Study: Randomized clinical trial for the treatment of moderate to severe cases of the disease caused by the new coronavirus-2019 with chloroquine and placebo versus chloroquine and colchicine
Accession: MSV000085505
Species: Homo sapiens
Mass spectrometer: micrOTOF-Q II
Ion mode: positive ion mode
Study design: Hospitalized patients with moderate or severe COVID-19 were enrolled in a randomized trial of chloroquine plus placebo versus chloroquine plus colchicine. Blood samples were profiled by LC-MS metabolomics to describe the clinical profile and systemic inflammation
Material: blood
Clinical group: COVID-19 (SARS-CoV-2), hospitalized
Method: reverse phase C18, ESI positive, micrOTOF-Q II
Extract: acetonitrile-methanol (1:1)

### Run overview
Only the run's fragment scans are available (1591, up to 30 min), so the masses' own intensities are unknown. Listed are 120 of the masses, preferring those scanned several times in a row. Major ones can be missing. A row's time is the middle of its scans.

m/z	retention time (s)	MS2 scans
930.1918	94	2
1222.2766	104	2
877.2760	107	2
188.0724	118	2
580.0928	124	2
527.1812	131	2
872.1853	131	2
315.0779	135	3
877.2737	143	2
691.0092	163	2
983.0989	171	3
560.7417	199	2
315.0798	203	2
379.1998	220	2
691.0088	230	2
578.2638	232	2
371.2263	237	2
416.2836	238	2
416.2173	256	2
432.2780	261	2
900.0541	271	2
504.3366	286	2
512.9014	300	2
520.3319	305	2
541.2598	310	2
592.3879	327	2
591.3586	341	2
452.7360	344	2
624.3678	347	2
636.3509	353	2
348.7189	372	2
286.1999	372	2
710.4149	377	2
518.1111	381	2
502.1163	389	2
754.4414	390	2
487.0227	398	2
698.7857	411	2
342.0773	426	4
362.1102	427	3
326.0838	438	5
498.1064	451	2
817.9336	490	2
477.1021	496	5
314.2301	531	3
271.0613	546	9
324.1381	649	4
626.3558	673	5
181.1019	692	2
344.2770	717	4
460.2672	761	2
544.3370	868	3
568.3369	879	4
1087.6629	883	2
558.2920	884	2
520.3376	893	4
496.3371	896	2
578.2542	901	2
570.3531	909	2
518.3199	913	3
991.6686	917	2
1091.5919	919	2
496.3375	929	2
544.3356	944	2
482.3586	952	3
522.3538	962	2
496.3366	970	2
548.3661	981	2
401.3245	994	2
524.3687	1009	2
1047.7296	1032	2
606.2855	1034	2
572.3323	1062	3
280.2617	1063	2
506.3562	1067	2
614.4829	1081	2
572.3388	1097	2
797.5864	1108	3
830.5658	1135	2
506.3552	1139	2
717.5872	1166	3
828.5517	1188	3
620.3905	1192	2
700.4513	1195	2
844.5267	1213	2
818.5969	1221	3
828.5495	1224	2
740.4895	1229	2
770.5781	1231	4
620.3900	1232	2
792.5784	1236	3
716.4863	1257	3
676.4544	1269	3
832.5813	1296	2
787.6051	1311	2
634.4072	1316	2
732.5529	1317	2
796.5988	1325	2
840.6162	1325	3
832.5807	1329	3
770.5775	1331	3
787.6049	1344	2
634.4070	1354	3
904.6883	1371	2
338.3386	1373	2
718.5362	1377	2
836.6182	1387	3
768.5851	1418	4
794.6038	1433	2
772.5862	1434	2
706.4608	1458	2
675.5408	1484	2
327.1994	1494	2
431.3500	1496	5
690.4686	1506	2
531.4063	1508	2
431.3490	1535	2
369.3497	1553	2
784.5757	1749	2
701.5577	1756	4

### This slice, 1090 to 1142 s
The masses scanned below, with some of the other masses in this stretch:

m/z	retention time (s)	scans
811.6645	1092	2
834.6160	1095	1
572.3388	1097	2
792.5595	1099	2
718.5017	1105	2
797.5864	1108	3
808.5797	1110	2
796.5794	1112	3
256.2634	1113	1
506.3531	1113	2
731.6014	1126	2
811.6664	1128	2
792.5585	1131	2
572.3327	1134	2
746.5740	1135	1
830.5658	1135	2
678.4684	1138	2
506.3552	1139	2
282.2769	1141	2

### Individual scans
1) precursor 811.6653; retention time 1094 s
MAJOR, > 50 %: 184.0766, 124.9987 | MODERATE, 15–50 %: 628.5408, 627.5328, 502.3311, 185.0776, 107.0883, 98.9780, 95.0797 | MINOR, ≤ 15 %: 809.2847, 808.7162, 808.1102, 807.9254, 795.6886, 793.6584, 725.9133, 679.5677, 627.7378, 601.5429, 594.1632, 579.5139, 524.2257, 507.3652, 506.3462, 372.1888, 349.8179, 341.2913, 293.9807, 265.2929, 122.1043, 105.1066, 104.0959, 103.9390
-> Probably SM 42:3;O2, C47H91N2O6P, as [M+H]+. Confidence 0.74.
Peak assignments:
- 793.6584: C47H90N2O5P+ (loss of H2O)
- 628.5408: C37H75NO4P+
- 579.5139: C33H72O5P+
- 502.3311: C26H49NO6P+
- 184.0766: C12H10NO+

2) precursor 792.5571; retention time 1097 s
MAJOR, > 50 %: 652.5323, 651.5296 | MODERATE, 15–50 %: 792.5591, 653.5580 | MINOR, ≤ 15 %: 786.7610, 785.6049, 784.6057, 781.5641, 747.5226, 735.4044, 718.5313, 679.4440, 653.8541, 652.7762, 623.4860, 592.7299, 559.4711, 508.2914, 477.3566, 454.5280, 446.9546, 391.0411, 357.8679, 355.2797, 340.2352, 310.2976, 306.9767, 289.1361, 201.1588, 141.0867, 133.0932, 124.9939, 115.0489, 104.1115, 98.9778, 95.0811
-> Tentative composition C45H79NO8P+. A better scan would help confirm this. Confidence 0.67.
Peak assignments:
- 792.5591: C45H79NO8P+ (precursor)
- 747.5226: C44H76O7P+ (loss of CH3NO)
- 679.4440: C42H64O5P+
- 559.4711: C36H63O4+
- 355.2797: C21H39O4+

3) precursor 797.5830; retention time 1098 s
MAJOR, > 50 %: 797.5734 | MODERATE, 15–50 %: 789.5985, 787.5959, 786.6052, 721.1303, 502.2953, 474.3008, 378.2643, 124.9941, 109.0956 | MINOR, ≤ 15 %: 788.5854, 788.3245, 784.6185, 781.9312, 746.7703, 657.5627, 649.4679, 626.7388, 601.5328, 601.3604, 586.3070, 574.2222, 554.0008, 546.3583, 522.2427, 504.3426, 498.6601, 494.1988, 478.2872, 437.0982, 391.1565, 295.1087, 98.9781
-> Tentative composition C45H83NO8P+. What was isolated is the M+1 isotope of that ion.

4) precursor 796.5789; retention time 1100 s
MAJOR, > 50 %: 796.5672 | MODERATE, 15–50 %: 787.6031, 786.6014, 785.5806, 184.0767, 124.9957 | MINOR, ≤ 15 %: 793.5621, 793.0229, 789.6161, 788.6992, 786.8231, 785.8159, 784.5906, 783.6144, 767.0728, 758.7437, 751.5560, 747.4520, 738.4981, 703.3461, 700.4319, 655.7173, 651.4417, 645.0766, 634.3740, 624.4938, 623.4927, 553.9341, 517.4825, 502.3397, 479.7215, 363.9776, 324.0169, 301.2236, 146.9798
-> Tentative composition C45H83NO8P+.

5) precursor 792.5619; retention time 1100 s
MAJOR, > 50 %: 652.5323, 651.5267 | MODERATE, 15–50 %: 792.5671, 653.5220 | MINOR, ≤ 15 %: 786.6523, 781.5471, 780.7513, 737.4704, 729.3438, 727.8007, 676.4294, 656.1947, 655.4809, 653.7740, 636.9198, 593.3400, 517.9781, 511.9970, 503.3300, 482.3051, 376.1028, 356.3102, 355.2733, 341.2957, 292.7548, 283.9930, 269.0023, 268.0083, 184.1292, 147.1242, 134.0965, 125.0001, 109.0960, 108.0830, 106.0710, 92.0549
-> By mass alone: 147.1242 C5H15N4O+, 134.0965 C9H12N+.

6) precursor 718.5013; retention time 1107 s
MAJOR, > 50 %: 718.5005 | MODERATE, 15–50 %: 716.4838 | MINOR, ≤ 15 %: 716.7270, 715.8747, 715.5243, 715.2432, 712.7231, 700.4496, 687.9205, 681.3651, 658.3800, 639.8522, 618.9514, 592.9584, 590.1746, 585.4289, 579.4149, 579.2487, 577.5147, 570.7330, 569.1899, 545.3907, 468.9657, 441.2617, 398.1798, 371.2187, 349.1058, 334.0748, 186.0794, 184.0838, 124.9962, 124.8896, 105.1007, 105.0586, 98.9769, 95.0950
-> Candidate ion formulas, none certain: C38H73NO9P+, score 0.15.

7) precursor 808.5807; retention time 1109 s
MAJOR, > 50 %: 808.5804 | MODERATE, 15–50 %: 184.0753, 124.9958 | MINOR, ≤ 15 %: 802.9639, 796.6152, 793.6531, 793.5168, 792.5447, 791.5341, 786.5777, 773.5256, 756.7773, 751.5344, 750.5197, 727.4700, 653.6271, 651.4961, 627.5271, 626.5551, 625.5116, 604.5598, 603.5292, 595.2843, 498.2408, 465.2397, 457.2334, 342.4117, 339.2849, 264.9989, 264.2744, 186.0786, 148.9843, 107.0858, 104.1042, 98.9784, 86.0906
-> C46H83NO8P+; most likely C46H82NO8P as [M+H]+. No structure assigned.

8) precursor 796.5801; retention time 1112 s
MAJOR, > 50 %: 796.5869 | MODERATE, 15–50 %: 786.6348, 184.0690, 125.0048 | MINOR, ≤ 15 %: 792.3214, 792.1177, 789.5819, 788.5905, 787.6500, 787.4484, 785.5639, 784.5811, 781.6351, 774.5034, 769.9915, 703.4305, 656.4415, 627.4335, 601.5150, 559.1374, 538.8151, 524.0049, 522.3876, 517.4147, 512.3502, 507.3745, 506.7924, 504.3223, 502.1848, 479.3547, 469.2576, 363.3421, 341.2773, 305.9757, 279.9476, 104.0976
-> Tentative composition C45H83NO8P+.

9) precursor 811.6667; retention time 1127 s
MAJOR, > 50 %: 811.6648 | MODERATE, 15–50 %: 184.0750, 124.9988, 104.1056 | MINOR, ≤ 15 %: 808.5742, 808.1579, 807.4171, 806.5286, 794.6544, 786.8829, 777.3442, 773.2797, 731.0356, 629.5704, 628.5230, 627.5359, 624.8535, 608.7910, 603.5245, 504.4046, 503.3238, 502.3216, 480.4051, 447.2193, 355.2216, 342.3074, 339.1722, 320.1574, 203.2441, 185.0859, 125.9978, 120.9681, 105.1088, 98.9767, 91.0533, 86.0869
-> [M+H]+ of SM 42:3;O2, C47H91N2O6P (rule-based lipid annotation).
Peak assignments:
- 811.6648: C47H92N2O6P+ (precursor)
- 184.0750: C12H10NO+
- 120.9681: C2H2O4P+
- 104.1056: C5H14NO+
- 91.0533: C7H7+

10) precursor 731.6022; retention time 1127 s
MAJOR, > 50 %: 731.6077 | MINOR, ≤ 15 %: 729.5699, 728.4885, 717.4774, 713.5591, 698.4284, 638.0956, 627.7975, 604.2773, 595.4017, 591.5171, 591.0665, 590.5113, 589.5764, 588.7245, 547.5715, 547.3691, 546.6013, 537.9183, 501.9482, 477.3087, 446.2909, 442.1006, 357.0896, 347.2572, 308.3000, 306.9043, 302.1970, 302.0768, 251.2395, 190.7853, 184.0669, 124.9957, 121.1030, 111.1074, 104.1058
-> Tentative composition C41H84N2O6P+.

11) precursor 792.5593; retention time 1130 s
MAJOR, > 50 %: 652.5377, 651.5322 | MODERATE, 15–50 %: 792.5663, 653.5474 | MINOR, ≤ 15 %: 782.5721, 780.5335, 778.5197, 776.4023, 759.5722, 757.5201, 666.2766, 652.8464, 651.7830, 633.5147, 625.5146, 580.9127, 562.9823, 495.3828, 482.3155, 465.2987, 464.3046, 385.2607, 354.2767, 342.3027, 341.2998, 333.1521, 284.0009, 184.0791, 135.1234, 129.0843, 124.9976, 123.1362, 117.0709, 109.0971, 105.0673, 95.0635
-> A weak lead: PE 40:6, C45H78NO8P, [M+H]+. A better scan would help confirm this. Confidence 0.66.
Peak assignments:
- 653.5474: C43H73O4+
- 652.5377: C39H75NO4P+
- 651.5322: C43H71O4+
- 117.0709: C9H9+

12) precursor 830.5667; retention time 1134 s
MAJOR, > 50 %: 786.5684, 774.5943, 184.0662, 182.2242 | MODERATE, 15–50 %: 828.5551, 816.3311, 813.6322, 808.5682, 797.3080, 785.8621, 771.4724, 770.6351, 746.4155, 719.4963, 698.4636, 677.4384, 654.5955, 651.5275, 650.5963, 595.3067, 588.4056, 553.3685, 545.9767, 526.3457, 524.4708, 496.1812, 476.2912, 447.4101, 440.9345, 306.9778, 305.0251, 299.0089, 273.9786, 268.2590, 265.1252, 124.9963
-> Tentative composition C46H82NNaO8P+. This ion alone may not settle the call.

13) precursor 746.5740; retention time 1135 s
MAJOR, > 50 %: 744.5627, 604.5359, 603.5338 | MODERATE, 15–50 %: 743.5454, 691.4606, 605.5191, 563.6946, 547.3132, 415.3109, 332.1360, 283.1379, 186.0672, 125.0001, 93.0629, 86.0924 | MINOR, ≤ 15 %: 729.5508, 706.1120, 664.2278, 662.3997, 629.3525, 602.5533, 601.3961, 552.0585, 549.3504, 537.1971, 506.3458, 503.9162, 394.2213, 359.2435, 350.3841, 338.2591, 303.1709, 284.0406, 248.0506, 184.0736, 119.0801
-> Mass differences fit NH3 to 729.5508. By mass alone: 119.0801 C4H11N2O2+.

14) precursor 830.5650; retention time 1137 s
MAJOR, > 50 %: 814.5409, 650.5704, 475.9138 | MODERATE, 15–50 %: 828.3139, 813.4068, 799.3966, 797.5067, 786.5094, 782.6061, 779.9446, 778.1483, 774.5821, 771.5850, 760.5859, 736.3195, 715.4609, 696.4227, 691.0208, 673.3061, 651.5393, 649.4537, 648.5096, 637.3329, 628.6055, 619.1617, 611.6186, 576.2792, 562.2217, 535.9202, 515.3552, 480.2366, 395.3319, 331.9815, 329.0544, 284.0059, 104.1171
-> Tentative composition C46H82NNaO8P+. This ion alone may not settle the call.

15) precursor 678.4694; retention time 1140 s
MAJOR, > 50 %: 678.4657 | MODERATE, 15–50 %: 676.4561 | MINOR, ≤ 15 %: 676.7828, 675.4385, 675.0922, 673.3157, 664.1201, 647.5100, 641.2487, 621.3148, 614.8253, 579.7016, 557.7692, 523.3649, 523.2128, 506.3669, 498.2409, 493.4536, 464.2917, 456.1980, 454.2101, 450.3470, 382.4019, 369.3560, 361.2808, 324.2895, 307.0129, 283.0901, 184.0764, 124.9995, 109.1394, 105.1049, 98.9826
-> Tentative composition C35H69NO9P+.

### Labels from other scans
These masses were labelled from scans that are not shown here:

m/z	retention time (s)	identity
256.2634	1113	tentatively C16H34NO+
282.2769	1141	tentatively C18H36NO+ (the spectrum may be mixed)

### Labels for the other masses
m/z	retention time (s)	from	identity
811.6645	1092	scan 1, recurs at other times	likely SM 42:3;O2, C47H91N2O6P [M+H]+ (perhaps background, or a peak's tail)
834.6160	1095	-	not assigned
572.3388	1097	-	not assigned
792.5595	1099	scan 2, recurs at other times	tentatively C45H79NO8P+ (perhaps background, or a peak's tail)
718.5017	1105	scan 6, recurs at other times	not assigned (perhaps background, or a peak's tail)
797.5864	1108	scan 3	perhaps an isotope peak of C45H83NO8P+
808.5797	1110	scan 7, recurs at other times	probably C46H82NO8P [M+H]+ (perhaps background, or a peak's tail)
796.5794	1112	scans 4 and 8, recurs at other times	tentatively C45H83NO8P+ (perhaps background, or a peak's tail)
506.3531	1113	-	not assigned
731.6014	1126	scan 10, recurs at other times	tentatively C41H84N2O6P+ (perhaps background, or a peak's tail)
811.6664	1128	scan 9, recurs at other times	SM 42:3;O2, C47H91N2O6P [M+H]+ (perhaps background, or a peak's tail)
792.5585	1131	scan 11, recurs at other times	tentatively PE 40:6, C45H78NO8P [M+H]+ (perhaps background, or a peak's tail)
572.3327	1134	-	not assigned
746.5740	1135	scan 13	not assigned
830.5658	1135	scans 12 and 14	tentatively C46H82NNaO8P+
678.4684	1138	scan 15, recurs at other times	tentatively C35H69NO9P+ (perhaps background, or a peak's tail)
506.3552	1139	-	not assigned